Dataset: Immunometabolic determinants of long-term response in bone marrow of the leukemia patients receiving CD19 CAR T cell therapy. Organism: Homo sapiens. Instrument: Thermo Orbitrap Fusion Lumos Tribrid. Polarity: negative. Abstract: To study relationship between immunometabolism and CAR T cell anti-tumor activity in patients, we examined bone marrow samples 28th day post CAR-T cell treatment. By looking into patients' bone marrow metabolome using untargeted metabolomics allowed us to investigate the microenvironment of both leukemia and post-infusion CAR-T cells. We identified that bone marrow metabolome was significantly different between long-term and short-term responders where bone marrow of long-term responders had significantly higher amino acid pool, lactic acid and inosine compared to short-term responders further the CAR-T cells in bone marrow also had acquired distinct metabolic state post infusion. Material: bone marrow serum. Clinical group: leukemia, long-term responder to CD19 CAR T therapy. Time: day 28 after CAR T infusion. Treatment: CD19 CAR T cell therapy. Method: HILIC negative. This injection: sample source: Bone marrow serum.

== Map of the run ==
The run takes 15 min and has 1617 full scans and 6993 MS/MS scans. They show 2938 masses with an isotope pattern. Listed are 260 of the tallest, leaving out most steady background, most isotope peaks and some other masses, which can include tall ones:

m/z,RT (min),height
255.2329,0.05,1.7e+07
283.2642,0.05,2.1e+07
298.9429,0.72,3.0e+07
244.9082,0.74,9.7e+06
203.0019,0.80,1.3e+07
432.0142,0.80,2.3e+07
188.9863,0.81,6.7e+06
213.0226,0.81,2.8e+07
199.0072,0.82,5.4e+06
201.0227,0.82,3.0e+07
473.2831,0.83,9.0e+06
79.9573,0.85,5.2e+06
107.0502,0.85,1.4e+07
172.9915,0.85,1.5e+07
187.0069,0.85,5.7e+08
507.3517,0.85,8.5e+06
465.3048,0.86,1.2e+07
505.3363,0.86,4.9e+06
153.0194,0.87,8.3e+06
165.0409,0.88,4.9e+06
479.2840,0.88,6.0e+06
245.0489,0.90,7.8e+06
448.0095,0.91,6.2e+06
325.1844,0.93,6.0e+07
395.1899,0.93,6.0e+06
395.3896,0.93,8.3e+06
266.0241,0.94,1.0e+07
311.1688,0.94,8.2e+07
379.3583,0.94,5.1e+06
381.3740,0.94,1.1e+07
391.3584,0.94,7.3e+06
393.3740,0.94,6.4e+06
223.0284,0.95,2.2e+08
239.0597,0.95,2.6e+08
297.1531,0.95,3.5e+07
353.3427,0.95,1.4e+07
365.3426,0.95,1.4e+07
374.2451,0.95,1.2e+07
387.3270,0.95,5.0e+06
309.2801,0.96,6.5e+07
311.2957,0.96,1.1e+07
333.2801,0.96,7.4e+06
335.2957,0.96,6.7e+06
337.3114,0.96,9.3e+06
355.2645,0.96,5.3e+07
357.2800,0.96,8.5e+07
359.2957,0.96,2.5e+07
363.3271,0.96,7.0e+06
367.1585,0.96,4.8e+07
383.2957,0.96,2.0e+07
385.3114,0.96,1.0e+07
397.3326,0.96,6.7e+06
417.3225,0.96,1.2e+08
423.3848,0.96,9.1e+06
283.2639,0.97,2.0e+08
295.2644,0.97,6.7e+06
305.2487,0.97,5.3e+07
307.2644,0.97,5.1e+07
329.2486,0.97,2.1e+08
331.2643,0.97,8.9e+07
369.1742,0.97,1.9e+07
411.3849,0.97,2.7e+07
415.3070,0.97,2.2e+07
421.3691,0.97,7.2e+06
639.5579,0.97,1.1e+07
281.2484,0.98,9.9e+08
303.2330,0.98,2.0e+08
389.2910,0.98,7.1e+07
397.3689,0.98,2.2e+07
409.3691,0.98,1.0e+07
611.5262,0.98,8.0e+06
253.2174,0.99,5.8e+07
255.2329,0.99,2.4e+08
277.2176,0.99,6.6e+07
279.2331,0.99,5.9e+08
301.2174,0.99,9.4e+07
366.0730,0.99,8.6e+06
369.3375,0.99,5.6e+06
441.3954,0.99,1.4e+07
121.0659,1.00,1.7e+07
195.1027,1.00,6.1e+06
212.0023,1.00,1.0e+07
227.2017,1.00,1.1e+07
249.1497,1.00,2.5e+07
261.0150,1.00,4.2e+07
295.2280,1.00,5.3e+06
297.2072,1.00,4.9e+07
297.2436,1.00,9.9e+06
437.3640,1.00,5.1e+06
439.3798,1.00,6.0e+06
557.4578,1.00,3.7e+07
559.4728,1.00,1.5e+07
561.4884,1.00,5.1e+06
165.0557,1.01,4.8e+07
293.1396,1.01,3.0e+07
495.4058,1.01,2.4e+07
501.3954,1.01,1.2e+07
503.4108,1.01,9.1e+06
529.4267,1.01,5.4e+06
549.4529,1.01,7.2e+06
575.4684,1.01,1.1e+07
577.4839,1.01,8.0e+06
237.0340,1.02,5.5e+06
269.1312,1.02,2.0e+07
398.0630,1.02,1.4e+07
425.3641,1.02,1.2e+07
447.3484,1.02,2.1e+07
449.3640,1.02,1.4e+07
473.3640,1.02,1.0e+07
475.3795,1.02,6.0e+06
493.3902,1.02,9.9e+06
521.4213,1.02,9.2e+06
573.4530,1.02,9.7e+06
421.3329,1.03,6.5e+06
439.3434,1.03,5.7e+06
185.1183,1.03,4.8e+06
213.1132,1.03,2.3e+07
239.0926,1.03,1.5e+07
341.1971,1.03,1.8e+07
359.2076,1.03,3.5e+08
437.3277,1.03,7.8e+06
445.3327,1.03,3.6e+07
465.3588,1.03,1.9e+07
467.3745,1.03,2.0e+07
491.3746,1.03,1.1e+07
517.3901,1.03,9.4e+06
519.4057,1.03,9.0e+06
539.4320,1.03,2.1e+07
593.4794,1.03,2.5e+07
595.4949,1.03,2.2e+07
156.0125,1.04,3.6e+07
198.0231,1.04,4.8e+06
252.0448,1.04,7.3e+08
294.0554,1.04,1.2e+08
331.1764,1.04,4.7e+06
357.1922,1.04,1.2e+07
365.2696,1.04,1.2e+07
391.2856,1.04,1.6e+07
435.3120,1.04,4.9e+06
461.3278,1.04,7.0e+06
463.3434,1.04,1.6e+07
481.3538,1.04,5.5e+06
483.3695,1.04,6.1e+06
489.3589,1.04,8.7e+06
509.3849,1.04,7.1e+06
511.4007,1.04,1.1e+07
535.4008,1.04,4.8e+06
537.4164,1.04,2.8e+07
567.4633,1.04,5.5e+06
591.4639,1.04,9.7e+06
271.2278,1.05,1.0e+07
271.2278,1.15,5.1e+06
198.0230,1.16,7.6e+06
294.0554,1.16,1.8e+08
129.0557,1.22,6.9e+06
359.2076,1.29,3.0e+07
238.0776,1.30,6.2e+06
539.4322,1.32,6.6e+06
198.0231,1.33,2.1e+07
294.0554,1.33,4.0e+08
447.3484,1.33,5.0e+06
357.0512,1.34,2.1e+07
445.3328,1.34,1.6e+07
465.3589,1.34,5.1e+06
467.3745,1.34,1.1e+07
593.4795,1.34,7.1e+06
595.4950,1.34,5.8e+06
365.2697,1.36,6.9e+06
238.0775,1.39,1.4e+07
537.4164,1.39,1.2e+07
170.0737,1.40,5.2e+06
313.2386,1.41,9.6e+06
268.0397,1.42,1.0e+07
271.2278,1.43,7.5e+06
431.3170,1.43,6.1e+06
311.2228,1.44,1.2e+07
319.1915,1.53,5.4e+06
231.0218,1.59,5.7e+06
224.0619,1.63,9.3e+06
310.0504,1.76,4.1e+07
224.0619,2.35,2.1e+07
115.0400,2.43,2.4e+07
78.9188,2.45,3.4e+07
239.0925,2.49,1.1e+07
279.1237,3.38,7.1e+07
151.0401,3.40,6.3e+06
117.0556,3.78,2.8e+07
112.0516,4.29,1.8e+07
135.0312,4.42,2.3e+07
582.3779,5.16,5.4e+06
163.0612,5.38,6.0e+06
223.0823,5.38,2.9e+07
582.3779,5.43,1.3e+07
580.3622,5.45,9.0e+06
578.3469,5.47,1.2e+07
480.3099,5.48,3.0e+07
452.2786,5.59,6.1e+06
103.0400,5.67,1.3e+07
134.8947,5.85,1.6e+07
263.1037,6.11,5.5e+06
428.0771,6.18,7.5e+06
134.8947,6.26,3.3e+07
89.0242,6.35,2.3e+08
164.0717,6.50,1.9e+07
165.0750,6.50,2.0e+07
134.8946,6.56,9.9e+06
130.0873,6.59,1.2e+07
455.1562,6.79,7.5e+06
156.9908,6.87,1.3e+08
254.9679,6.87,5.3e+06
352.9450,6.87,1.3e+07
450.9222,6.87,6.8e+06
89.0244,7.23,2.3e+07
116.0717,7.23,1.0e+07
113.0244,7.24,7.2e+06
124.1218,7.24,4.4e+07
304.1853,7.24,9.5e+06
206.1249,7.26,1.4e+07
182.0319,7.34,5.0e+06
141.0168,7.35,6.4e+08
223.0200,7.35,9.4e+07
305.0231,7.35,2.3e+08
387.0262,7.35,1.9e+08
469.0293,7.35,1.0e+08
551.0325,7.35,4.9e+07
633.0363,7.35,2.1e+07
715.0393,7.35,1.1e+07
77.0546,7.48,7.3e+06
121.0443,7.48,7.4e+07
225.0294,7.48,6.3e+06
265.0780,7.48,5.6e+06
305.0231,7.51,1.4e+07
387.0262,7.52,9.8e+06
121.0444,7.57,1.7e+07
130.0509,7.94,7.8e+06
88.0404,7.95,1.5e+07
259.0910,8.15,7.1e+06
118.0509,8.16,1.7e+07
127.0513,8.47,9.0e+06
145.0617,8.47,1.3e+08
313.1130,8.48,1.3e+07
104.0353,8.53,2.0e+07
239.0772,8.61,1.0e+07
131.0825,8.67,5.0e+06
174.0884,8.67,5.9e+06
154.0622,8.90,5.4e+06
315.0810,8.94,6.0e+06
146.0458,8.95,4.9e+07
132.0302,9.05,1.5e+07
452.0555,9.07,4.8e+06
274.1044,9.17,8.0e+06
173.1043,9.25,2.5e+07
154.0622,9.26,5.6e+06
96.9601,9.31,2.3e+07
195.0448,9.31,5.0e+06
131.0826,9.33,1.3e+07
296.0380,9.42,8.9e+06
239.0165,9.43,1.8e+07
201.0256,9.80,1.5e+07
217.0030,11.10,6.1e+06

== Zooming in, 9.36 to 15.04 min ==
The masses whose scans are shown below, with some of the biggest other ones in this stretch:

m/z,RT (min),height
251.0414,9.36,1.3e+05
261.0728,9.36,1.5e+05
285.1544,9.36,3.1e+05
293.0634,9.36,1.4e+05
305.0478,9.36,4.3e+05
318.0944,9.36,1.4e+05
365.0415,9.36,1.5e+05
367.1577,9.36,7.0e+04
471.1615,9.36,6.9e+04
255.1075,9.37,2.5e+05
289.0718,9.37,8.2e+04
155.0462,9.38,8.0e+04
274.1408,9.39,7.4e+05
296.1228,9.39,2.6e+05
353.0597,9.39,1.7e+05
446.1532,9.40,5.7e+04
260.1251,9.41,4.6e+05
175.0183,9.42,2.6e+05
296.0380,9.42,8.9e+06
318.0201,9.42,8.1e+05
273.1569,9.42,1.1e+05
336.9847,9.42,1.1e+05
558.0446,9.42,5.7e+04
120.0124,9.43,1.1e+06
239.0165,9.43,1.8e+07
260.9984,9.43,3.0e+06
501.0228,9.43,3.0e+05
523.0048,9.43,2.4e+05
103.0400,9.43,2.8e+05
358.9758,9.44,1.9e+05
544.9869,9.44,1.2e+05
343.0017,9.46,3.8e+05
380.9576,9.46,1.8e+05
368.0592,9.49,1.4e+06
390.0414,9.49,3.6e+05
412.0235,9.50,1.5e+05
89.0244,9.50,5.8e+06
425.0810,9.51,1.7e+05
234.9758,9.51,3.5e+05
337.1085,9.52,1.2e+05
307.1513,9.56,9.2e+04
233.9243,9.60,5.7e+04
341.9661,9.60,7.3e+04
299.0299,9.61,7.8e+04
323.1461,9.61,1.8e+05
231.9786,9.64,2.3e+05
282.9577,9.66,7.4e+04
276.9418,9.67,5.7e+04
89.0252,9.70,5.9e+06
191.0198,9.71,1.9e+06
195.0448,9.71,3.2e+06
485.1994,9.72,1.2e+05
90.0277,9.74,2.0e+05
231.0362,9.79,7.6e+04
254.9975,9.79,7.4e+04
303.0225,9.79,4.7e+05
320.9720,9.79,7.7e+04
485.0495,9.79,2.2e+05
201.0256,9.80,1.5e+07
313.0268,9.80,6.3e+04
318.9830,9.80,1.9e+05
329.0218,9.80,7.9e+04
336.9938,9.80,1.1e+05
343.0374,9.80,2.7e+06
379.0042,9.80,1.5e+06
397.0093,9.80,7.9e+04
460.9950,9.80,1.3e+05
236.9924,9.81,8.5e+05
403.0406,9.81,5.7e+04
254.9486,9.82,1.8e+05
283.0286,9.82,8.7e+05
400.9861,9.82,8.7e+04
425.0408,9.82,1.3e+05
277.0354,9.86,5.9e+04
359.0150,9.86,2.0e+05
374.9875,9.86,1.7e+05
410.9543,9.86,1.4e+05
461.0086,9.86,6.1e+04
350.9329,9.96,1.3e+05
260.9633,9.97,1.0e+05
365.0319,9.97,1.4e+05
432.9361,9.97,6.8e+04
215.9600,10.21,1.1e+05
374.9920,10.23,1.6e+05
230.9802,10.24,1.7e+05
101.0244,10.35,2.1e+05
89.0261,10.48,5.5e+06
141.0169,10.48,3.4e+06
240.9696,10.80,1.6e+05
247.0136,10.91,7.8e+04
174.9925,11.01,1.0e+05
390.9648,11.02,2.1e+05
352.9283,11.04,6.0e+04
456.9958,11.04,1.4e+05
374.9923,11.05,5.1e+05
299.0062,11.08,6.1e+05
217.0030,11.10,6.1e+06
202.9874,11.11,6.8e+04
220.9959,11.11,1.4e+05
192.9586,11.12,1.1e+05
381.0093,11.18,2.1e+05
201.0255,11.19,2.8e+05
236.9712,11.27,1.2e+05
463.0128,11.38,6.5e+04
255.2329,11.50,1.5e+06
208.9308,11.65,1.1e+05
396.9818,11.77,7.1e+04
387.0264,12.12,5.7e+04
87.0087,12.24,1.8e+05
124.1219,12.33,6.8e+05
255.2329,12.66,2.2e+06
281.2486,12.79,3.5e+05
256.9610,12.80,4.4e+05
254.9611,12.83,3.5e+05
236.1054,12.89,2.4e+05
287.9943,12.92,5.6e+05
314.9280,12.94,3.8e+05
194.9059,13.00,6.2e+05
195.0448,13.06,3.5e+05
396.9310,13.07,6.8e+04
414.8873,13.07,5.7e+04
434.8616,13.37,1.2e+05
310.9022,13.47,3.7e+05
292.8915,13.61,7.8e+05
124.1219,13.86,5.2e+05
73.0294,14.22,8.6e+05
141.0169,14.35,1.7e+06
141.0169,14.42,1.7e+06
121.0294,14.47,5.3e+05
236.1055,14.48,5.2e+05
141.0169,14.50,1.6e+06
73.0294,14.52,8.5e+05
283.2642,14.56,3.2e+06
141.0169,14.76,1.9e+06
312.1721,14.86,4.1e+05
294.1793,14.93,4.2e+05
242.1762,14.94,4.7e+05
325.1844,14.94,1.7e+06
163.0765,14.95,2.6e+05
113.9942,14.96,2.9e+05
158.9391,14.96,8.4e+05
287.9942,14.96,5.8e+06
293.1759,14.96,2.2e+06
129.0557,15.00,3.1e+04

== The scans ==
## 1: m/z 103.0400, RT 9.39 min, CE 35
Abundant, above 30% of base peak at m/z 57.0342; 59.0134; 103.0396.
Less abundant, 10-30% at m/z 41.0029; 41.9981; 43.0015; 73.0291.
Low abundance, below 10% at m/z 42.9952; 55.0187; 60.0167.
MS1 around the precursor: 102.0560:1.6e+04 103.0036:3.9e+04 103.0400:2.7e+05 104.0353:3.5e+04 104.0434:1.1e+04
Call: The ion is C4H7O3-.
Annotated peaks: 41.0029 = C2HO- loss of C2H6O2; 55.0187 = C3H3O- loss of CH4O2; 57.0342 = C3H5O- loss of CH2O2; 59.0134 = C2H3O2- loss of C2H4O; 73.0291 = C3H5O2- loss of CH2O; 103.0396 = precursor

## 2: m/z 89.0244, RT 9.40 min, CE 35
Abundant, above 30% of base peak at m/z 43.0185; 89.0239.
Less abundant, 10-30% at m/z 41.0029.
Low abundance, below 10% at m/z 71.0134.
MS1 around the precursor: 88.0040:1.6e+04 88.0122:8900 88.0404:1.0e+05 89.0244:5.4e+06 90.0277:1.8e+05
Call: The ion is C3H5O3-. Possibly formed in the source.
Annotated peaks: 41.0029 = C2HO- loss of CH4O2; 43.0185 = C2H3O- loss of CH2O2; 89.0239 = precursor

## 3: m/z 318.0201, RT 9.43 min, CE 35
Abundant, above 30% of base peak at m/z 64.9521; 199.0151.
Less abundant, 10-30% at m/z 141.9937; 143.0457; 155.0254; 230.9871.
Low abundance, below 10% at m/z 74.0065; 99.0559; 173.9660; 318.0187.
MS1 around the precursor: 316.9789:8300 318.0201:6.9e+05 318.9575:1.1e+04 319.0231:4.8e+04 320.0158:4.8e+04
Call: [M+Na-2H]- of C8H15N3O5S2; probably Cystinylglycine, NC(CSSCC(N)C(=O)NCC(=O)O)C(=O)O or a near isomer. This ion alone may not settle the call.
Annotated peaks: 64.9521 = HS2-; 74.0065 = C2H4NS-; 99.0559 = C4H7N2O-; 141.9937 = C3H5NNaO2S-; 143.0457 = C5H7N2O3-; 155.0254 = C4H8N2NaOS-; 173.9660 = C3H5NNaO2S2-; 199.0151 = C5H8N2NaO3S-; 230.9871 = C5H8N2NaO3S2- loss of C3H5NO2; 318.0187 = precursor

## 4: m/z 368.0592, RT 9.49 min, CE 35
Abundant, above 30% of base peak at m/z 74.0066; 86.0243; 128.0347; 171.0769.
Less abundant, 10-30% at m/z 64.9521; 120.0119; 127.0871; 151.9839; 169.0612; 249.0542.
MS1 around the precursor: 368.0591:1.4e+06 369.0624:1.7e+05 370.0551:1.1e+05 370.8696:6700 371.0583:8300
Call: [M-H]- of C11H19N3O7S2; best candidate, uncertain: NC(CCC(=O)NC(CSSCC(N)C(=O)O)C(=O)O)C(=O)O. Likely class: Carboxylic acids and derivatives.
Possible structures for C11H19N3O7S2 [M-H]- (probability): NC(CCC(=O)NC(CSSCC(N)C(=O)O)C(=O)O)C(=O)O 0.64; gamma-glutamylcystine, NC(CCC(=O)C(SSCC(N)C(=O)O)C(N)C(=O)O)C(=O)O 0.05; none of these 0.31
Annotated peaks: 64.9521 = HS2-; 74.0066 = C2H4NS-; 86.0243 = C3H4NO2-; 120.0119 = C3H6NO2S-; 127.0871 = C6H11N2O-; 128.0347 = C5H6NO3-; 169.0612 = C7H9N2O3-; 171.0769 = C7H11N2O3-; 249.0542 = C8H13N2O5S-

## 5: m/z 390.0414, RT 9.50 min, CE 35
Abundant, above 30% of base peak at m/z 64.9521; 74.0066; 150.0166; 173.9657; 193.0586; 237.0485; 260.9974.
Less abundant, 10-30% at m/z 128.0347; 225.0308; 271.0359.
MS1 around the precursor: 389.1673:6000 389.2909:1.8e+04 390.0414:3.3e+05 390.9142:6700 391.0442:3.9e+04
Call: Comes out with scan 4, and the two masses fit one molecule, C11H19N3O7S2, as [M-H]- there and [M+Na-2H]- here. [M+Na-2H]- of C11H19N3O7S2; best candidate, uncertain: NC(CCC(=O)NC(CSSCC(N)C(=O)O)C(=O)O)C(=O)O. Likely class: Carboxylic acids and derivatives. This ion alone may not settle the call.
Annotated peaks: 64.9521 = HS2-; 74.0066 = C2H4NS-; 128.0347 = C5H6NO3-; 193.0586 = C7H10N2NaO3-; 225.0308 = C7H10N2NaO3S-; 260.9974 = C6H10N2NaO4S2-; 271.0359 = C8H12N2NaO5S-

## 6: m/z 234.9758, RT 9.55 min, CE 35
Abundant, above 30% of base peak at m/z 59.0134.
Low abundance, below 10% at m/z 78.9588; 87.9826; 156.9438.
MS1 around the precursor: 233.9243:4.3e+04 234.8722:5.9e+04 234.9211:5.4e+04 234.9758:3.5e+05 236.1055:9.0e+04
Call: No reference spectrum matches. Ranked ion formulas (unconfirmed): C6H4ClN2O6- 0.29. Low-mass fragments fit 59.0134 C2H3O2-.

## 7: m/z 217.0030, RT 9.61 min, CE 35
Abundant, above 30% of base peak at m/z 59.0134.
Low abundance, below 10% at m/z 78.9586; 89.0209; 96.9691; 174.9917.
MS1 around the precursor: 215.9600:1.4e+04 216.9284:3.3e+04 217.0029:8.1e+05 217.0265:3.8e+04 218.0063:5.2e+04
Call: Likely inorganic or metal-containing ion. A better scan would help confirm this.

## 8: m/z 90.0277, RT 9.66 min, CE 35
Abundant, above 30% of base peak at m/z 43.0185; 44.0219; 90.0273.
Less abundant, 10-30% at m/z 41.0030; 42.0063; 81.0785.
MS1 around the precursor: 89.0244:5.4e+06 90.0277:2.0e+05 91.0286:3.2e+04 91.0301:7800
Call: The ion is C3H5O3-. What was isolated is the M+1 isotope of that ion.

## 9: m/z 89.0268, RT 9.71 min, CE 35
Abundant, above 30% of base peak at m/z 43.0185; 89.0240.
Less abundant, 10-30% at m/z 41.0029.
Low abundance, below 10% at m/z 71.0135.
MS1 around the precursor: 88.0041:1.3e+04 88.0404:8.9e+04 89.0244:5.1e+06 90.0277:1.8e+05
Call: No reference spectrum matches. Formula: undetermined.

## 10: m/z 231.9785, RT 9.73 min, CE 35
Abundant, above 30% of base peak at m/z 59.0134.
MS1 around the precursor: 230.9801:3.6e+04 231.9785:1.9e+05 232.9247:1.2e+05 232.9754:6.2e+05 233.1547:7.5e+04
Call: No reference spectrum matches. Ranked ion formulas (unconfirmed): C4H8ClNO6P- 0.25.

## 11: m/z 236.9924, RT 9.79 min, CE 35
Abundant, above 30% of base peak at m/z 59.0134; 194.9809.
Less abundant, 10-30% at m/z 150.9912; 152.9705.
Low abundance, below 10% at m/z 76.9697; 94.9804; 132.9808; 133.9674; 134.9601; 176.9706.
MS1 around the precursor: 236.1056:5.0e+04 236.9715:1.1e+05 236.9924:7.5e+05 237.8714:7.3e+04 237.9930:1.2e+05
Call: Likely inorganic or metal-containing ion.

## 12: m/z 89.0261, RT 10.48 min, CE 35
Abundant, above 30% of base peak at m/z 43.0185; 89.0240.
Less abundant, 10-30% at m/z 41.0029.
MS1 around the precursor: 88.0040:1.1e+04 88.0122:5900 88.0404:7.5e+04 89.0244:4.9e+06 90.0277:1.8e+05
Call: The ion is C3H5O3-.
Annotated peaks: 41.0029 = C2HO- loss of CH4O2; 43.0185 = C2H3O- loss of CH2O2; 89.0240 = precursor

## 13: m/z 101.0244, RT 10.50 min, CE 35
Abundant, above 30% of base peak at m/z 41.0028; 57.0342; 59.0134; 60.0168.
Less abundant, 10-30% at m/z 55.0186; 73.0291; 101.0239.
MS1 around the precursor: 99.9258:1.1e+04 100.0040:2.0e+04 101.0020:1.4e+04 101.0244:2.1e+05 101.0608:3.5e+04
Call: The ion is C4H5O3-.
Annotated peaks: 41.0028 = C2HO- loss of C2H4O2; 55.0186 = C3H3O- loss of CH2O2; 57.0342 = C3H5O- loss of CO2; 59.0134 = C2H3O2- loss of C2H2O; 73.0291 = C3H5O2- loss of CO; 101.0239 = precursor

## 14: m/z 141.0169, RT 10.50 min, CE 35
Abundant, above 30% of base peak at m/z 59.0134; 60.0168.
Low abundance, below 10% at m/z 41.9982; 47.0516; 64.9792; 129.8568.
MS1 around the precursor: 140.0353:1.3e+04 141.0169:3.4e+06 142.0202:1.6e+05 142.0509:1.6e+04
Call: The ion is C4H6NaO4-. This ion alone may not settle the call.
Annotated peaks: 59.0134 = C2H3O2- loss of C2H3NaO2

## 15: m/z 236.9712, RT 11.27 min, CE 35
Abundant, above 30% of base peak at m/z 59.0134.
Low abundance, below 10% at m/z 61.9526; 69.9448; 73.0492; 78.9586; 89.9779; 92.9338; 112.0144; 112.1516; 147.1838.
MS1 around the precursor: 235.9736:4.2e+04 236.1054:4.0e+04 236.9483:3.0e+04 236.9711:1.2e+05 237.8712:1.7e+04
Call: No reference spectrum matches. Ranked ion formulas (unconfirmed): C6H5O8S- 0.68. If right, neutral C6H6O8S, [M-H]-. Low-mass fragments fit 59.0134 C2H3O2-.

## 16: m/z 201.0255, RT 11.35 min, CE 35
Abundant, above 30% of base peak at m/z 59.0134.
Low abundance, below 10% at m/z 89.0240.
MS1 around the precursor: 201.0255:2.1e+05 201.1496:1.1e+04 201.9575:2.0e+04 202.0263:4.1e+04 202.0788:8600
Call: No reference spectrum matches. Formula: undetermined.

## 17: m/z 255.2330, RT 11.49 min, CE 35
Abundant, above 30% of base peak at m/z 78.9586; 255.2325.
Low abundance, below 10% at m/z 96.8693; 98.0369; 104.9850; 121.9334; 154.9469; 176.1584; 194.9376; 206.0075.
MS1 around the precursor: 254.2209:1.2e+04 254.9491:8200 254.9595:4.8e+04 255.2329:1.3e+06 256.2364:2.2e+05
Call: Best ion formula, uncertain: C16H31O2-.

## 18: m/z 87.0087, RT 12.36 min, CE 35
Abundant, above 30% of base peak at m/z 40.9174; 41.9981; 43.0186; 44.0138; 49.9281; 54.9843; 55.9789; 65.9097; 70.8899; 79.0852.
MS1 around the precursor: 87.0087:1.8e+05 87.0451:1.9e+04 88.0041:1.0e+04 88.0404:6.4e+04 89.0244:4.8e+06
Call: Best ion formula, uncertain: C3H3O3-. Some main peaks are unassigned, so the spectrum may be mixed.

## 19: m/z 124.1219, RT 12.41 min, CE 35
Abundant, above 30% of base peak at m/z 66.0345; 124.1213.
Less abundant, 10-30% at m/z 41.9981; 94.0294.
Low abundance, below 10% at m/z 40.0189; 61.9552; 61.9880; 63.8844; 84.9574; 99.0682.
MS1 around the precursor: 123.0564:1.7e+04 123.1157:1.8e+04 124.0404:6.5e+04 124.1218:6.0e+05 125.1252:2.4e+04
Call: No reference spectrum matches. Formula: undetermined.

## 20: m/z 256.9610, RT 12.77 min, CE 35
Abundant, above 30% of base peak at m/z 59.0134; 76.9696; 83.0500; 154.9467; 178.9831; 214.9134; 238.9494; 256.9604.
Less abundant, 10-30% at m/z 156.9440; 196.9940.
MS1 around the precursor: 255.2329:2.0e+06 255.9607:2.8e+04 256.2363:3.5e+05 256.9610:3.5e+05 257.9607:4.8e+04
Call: Likely inorganic or metal-containing ion. The spectrum may be mixed.

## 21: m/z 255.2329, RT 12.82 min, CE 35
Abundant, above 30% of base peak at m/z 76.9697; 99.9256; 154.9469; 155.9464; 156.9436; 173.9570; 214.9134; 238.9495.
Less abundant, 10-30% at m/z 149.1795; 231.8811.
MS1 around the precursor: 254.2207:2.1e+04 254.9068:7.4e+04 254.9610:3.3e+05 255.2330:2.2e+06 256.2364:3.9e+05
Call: Likely inorganic or metal-containing ion.

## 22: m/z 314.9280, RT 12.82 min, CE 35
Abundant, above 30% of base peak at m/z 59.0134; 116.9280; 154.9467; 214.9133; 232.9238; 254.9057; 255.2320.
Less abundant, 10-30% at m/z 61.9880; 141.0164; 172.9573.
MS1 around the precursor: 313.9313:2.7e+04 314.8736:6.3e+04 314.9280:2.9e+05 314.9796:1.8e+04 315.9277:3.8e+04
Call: Likely inorganic or metal-containing ion.

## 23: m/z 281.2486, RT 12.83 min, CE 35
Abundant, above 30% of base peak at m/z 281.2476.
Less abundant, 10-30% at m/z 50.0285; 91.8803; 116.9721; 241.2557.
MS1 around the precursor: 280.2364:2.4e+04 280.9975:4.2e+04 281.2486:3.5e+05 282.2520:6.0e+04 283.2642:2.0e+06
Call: The ion is C18H33O2-.

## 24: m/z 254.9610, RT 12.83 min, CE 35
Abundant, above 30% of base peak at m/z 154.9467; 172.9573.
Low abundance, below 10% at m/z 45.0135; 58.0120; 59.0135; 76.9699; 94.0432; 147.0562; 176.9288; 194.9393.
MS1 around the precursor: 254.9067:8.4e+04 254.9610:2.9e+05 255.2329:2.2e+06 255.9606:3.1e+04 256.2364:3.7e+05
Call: Likely inorganic or metal-containing ion. The spectrum may be mixed.

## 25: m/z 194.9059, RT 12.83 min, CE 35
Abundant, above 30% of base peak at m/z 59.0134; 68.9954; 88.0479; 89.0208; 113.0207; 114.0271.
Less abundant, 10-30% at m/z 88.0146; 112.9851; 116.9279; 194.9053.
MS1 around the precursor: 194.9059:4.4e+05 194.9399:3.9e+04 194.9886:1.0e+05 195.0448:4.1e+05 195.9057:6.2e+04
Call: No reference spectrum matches. Formula: undetermined. The spectrum may be mixed.

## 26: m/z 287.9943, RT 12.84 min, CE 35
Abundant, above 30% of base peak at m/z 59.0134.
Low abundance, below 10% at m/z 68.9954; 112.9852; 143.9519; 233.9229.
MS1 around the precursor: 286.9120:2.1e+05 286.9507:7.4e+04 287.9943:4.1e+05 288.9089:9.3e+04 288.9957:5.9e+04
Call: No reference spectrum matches. Ranked ion formulas (unconfirmed): C8H8N3O5P2- 0.43. Low-mass fragments fit 59.0134 C2H3O2-.

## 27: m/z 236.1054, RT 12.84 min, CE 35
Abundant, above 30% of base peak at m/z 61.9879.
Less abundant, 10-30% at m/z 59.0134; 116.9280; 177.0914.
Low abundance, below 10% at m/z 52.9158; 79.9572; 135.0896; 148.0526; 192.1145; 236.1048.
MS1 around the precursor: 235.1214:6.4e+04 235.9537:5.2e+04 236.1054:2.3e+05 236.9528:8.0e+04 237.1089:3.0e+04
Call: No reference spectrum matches. Ranked ion formulas (unconfirmed): C9H19NO4P- 0.10. Low-mass fragments fit 59.0134 C2H3O2-.

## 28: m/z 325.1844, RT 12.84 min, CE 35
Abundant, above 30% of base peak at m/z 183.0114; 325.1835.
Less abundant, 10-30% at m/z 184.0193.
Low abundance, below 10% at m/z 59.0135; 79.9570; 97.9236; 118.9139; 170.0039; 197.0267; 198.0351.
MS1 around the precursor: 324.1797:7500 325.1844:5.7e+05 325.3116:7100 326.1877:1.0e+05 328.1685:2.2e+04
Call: Tentatively 4-dodecan-6-ylbenzenesulfonic acid, CCCCCCC(CCCCC)c1ccc(S(=O)(=O)O)cc1 or a related isomer (C18H30O3S, [M-H]-).
Annotated peaks: 183.0114 = C8H7O3S-; 184.0193 = C8H8O3S-•; 197.0267 = C9H9O3S-; 325.1835 = precursor

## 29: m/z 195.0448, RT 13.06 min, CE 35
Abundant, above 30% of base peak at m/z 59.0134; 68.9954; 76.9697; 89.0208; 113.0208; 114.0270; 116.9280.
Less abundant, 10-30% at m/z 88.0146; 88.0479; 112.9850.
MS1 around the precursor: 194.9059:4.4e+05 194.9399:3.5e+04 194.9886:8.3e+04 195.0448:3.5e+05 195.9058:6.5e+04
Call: Best ion formula, uncertain: C5H11N2O4S-. The call may need more than this one scan. Some main peaks are unassigned, so the spectrum may be mixed. The spectrum may be mixed.

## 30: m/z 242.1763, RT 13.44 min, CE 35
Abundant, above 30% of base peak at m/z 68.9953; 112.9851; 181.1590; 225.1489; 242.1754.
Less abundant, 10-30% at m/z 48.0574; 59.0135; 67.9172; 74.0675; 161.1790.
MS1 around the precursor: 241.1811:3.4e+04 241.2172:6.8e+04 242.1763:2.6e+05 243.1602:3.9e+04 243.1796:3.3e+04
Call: Ion C13H24NO3-, likely [M-H]- of C13H25NO3; structure open.

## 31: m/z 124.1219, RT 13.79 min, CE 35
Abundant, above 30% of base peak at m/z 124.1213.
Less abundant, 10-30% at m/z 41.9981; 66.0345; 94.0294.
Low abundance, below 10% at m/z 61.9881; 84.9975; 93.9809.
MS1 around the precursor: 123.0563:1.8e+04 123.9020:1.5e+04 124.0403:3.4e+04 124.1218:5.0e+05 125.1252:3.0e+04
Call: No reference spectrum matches. Formula: undetermined.

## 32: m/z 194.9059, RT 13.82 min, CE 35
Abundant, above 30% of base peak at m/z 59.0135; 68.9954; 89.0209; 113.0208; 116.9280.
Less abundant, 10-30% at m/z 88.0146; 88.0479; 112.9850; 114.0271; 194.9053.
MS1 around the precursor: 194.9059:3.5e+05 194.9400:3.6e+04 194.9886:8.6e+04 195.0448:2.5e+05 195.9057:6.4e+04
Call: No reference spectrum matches. Formula: undetermined. The spectrum may be mixed.

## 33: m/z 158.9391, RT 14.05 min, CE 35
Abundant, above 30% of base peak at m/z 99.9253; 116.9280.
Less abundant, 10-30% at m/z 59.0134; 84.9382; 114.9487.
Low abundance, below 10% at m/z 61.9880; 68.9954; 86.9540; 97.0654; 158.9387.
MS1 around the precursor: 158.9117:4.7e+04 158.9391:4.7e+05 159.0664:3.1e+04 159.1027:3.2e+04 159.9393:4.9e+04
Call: Likely inorganic or metal-containing ion.

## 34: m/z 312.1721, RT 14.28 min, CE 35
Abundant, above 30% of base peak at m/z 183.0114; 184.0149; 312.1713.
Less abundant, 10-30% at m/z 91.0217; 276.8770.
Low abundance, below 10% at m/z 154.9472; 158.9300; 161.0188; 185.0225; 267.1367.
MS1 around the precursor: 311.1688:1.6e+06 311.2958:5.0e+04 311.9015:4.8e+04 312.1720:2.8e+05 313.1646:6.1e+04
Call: Ion C17H27O3S-, likely [M-H]- of C17H28O3S; structure open. Likely class: Benzene and substituted derivatives. What was isolated is the M+1 isotope of that ion.

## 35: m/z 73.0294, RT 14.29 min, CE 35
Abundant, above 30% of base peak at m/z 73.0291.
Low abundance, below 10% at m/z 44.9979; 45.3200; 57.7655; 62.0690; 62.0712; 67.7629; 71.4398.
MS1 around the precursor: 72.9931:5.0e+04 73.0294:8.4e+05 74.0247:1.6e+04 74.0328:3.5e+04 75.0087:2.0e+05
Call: Best ion formula, uncertain: C3H5O2-.

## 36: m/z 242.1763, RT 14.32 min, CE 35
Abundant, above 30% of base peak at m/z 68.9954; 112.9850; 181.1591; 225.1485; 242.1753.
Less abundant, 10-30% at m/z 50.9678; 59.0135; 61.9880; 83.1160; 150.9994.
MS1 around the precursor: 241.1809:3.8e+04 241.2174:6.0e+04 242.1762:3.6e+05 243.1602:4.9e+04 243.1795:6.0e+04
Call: The ion is C13H24NO3-. A better scan would help confirm this.

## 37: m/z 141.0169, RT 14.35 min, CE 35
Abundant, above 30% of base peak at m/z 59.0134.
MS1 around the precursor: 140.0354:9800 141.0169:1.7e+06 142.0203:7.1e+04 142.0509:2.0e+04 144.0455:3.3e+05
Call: Reads as salt cluster ion (C4H6O4Na-). A better scan would help confirm this.

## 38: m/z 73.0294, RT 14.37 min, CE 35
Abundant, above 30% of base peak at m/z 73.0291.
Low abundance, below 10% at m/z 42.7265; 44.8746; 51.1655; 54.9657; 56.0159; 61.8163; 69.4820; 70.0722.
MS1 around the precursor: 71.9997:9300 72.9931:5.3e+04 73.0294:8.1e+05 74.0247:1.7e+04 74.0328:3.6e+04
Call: Best ion formula, uncertain: C3H5O2-.

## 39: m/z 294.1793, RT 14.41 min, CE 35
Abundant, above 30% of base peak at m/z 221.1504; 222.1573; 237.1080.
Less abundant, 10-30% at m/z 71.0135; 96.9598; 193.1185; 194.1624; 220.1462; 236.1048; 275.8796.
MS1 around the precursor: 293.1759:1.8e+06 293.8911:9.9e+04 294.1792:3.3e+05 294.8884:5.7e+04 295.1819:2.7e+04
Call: The ion is C17H25O4-. What was isolated is the M+1 isotope of that ion.

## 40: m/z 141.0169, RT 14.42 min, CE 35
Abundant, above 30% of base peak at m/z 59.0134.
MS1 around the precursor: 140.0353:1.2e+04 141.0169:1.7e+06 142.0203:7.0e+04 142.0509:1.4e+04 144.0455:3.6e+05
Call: Reads as salt cluster ion (C4H6O4Na-). A better scan would help confirm this.

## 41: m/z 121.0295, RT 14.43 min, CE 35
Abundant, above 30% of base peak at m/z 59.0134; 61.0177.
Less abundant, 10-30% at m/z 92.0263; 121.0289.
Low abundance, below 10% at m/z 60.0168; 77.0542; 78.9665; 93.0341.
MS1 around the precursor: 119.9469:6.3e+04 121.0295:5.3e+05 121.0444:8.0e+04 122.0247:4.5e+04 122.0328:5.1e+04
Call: Ion C7H5O2-, likely [M-H]- of C7H6O2; structure open.

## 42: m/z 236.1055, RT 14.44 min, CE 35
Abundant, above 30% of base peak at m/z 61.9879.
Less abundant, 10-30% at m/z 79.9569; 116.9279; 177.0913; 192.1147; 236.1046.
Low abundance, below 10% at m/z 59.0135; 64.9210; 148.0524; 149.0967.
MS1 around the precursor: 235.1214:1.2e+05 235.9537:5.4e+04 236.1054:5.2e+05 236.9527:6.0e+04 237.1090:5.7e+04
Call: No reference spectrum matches. Ranked ion formulas (unconfirmed): C9H19NO4P- 0.19. Precursor loses CO2 to 192.1147. Low-mass fragments fit 59.0135 C2H3O2-.

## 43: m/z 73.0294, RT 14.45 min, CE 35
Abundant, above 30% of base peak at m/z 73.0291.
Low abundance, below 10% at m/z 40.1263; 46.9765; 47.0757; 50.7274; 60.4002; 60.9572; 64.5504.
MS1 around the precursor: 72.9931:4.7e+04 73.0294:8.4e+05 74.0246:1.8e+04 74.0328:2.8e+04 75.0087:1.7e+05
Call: Best ion formula, uncertain: C3H5O2-.

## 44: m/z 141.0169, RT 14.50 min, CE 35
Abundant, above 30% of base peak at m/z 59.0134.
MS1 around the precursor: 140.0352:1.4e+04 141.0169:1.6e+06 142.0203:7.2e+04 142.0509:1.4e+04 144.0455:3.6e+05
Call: Reads as salt cluster ion (C4H6O4Na-). A better scan would help confirm this.

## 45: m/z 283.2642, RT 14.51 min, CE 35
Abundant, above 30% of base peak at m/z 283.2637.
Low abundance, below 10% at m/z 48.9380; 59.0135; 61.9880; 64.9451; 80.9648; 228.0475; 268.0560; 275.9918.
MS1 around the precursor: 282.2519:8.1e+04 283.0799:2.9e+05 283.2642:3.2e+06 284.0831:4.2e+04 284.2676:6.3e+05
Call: The ion is C18H35O2-.

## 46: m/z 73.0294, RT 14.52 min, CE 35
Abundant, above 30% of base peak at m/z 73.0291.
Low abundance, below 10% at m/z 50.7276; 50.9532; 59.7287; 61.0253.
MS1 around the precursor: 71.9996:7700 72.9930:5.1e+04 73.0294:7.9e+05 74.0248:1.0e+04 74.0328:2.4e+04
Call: The ion is C3H5O2-. Possibly formed in the source.

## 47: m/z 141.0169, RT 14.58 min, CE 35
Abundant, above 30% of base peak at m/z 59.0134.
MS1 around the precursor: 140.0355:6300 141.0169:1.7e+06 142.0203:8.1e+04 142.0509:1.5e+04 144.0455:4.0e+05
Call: Reads as salt cluster ion (C4H6O4Na-).

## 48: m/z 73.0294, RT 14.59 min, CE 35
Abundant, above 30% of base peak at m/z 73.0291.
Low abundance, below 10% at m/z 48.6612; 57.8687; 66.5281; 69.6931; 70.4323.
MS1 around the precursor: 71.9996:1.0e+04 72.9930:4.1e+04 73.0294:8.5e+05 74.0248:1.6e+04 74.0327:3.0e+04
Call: The ion is C3H5O2-. Possibly formed in the source.

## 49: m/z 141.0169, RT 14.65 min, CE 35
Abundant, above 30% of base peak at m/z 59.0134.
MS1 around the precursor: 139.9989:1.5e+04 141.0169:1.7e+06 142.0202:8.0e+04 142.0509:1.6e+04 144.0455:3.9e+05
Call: Reads as salt cluster ion (C4H6O4Na-). A better scan would help confirm this.

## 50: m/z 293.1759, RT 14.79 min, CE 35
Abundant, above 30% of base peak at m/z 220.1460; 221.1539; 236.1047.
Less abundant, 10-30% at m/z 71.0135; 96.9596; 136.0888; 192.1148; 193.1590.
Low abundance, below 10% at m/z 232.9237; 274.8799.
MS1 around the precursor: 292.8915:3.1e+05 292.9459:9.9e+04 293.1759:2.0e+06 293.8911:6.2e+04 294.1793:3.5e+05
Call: [M-H]- of C17H26O4; probably CC(C)(C)C1=CC(O)(CCC(=O)O)C=C(C(C)(C)C)C1=O or a near isomer.
Possible structures for C17H26O4 [M-H]- (probability): CC(C)(C)C1=CC(O)(CCC(=O)O)C=C(C(C)(C)C)C1=O 0.44; none of these 0.56
Annotated peaks: 71.0135 = C3H3O2-; 136.0888 = C9H12O-•; 192.1148 = C12H16O2-•; 193.1590 = C13H21O-; 220.1460 = C14H20O2-•; 221.1539 = C14H21O2- loss of C3H4O2; 236.1047 = C13H16O4-•

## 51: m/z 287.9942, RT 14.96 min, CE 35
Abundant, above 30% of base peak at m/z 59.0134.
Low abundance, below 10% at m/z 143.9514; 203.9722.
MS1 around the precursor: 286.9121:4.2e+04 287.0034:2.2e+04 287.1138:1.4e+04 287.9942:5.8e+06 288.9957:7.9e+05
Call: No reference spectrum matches. Ranked ion formulas (unconfirmed): C8H8N3O5P2- 0.31. Low-mass fragments fit 59.0134 C2H3O2-.

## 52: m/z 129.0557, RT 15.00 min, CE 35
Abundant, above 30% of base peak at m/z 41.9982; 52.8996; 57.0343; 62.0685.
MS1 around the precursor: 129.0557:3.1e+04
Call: The ion is C6H9O3-. Some main peaks are unassigned, so the spectrum may be mixed.

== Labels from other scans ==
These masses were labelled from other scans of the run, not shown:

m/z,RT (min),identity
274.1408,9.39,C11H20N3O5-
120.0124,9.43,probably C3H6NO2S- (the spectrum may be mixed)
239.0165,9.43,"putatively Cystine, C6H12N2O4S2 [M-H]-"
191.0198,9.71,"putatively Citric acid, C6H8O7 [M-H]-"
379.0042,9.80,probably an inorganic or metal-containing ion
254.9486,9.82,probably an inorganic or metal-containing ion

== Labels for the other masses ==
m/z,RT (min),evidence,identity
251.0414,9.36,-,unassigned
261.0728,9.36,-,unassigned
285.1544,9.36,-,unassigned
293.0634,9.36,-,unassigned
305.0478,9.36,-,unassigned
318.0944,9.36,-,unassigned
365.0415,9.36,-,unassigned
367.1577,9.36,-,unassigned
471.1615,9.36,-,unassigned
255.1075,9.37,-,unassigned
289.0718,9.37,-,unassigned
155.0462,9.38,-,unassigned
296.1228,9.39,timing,probably [M-H+CH3COONa]- of the molecule that gives 274.1408 (C9H17N3O3)
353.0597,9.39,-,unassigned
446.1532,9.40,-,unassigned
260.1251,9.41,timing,probably [M+HCOO]- of the molecule that gives 274.1408 (C9H17N3O3)
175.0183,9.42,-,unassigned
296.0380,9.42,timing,probably [M-H]- of the molecule that gives 318.0201 (likely Cystinylglycine or an isomer)
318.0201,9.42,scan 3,"likely Cystinylglycine or an isomer, C8H15N3O5S2 [M+Na-2H]-"
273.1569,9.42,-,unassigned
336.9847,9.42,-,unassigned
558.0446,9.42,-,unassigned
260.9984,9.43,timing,probably [M+Na-2H]- of the molecule that gives 239.0165 (putatively Cystine)
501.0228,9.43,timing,probably [2M+Na-2H]- of the molecule that gives 239.0165 (putatively Cystine)
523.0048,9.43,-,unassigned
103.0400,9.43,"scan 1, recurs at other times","C4H7O3- (perhaps background, or a peak's tail)"
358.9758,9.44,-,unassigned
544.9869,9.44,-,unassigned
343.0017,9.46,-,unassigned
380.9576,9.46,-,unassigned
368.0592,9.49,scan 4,"tentatively NC(CCC(=O)NC(CSSCC(N)C(=O)O)C(=O)O)C(=O)O, C11H19N3O7S2 [M-H]-"
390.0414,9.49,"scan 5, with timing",probably [M+Na-2H]- of the molecule that gives 368.0592 (tentatively NC(CCC(=O)NC(CSSCC(N)C(=O)O)C(=O)O)C(=O)O)
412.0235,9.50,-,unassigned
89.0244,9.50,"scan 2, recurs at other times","C3H5O3- (perhaps background, or a peak's tail)"
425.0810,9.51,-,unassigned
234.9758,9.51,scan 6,unassigned
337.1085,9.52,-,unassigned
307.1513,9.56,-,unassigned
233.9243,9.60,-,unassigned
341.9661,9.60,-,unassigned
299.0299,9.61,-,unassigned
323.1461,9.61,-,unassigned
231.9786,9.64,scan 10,unassigned
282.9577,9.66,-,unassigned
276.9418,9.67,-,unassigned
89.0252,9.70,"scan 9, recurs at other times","unassigned (perhaps background, or a peak's tail)"
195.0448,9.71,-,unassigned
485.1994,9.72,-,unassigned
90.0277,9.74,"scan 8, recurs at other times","perhaps an isotope peak of C3H5O3- (perhaps background, or a peak's tail)"
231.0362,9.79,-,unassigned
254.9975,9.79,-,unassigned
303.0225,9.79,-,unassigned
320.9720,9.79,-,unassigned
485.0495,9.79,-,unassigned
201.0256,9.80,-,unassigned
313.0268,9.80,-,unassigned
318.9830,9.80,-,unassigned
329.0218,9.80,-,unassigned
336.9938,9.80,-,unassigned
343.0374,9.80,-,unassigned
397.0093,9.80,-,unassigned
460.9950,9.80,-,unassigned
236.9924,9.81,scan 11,probably an inorganic or metal-containing ion
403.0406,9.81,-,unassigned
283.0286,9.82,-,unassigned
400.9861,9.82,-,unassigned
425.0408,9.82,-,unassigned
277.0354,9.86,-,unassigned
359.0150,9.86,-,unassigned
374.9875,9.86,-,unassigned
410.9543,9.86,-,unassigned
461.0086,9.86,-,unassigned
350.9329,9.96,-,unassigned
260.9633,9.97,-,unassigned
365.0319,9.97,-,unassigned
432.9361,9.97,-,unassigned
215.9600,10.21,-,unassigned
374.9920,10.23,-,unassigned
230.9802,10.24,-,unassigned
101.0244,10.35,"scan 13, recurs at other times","C4H5O3- (perhaps background, or a peak's tail)"
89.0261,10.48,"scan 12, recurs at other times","C3H5O3- (perhaps background, or a peak's tail)"
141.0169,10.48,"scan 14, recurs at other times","probably C4H6NaO4- (perhaps background, or a peak's tail)"
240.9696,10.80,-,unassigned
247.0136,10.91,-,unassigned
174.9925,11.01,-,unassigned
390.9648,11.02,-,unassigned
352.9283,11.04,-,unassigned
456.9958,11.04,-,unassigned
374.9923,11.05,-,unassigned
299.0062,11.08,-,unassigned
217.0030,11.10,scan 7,probably an inorganic or metal-containing ion
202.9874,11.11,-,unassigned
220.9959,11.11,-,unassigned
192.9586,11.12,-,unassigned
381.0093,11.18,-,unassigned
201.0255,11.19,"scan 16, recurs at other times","unassigned (perhaps background, or a peak's tail)"
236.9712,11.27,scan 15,unassigned
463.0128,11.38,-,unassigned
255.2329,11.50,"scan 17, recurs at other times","tentatively C16H31O2- (perhaps background, or a peak's tail)"
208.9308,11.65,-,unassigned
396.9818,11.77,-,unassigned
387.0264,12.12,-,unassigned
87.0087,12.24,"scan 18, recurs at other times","tentatively C3H3O3- (the spectrum may be mixed) (perhaps background, or a peak's tail)"
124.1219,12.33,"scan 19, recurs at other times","unassigned (perhaps background, or a peak's tail)"
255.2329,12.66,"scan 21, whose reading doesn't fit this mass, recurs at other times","unassigned (perhaps background, or a peak's tail)"
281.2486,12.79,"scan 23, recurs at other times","probably C18H33O2- (perhaps background, or a peak's tail)"
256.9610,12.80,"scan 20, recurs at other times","probably an inorganic or metal-containing ion (perhaps background, or a peak's tail)"
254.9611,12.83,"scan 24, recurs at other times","probably an inorganic or metal-containing ion (perhaps background, or a peak's tail)"
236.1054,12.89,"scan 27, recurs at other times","unassigned (perhaps background, or a peak's tail)"
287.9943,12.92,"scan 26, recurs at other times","unassigned (perhaps background, or a peak's tail)"
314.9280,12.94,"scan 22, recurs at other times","probably an inorganic or metal-containing ion (perhaps background, or a peak's tail)"
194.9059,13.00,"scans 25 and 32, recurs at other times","unassigned (perhaps background, or a peak's tail)"
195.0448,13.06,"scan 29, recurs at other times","tentatively C5H11N2O4S- (the spectrum may be mixed) (perhaps background, or a peak's tail)"
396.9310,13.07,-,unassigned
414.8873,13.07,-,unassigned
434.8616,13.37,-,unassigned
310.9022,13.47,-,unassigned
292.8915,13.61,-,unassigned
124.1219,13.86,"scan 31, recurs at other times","unassigned (perhaps background, or a peak's tail)"
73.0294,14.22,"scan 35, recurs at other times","tentatively C3H5O2- (perhaps background, or a peak's tail)"
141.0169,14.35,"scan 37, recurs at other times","probably a salt cluster ion (perhaps background, or a peak's tail)"
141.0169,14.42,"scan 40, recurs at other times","probably a salt cluster ion (perhaps background, or a peak's tail)"
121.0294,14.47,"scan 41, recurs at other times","probably C7H6O2 [M-H]- (perhaps background, or a peak's tail)"
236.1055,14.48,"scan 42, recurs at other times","unassigned (perhaps background, or a peak's tail)"
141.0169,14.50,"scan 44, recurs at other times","probably a salt cluster ion (perhaps background, or a peak's tail)"
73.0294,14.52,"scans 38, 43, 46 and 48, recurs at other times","tentatively C3H5O2- (perhaps background, or a peak's tail)"
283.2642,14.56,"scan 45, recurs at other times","probably C18H35O2- (perhaps background, or a peak's tail)"
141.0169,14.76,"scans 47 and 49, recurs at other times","probably a salt cluster ion (perhaps background, or a peak's tail)"
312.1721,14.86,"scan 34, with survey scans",probably an isotope peak of 311.1687
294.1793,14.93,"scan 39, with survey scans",probably an isotope peak of 293.1759
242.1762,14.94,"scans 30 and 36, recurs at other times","probably C13H25NO3 [M-H]- (perhaps background, or a peak's tail)"
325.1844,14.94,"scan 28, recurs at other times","tentatively 4-dodecan-6-ylbenzenesulfonic acid or an isomer, C18H30O3S [M-H]-, usually a lab contaminant (perhaps background, or a peak's tail)"
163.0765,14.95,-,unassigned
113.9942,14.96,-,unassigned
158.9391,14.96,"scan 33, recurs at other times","probably an inorganic or metal-containing ion (perhaps background, or a peak's tail)"
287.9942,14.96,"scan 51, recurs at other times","unassigned (perhaps background, or a peak's tail)"
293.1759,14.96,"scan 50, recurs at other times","likely CC(C)(C)C1=CC(O)(CCC(=O)O)C=C(C(C)(C)C)C1=O or an isomer, C17H26O4 [M-H]-, usually a lab contaminant (perhaps background, or a peak's tail)"
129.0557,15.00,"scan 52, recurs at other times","probably C6H9O3- (the spectrum may be mixed) (perhaps background, or a peak's tail)"

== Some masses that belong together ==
- At 9.39 min, 3 masses probably come from one molecule, C9H17N3O3: 274.1408 [M+CH3COO]-, 260.1251 [M+HCOO]- and 296.1228 [M-H+CH3COONa]-.
- At 9.42 min, 2 masses probably come from one molecule, likely Cystinylglycine or an isomer (C8H15N3O5S2): 318.0201 [M+Na-2H]- and 296.0380 [M-H]-.
- At 9.43 min, 3 masses probably come from one molecule, putatively Cystine (C6H12N2O4S2): 239.0165 [M-H]-, 260.9984 [M+Na-2H]- and 501.0228 [2M+Na-2H]-.
- At 9.49 min, 2 masses probably come from one molecule, tentatively NC(CCC(=O)NC(CSSCC(N)C(=O)O)C(=O)O)C(=O)O (C11H19N3O7S2): 368.0592 [M-H]- and 390.0414 [M+Na-2H]-.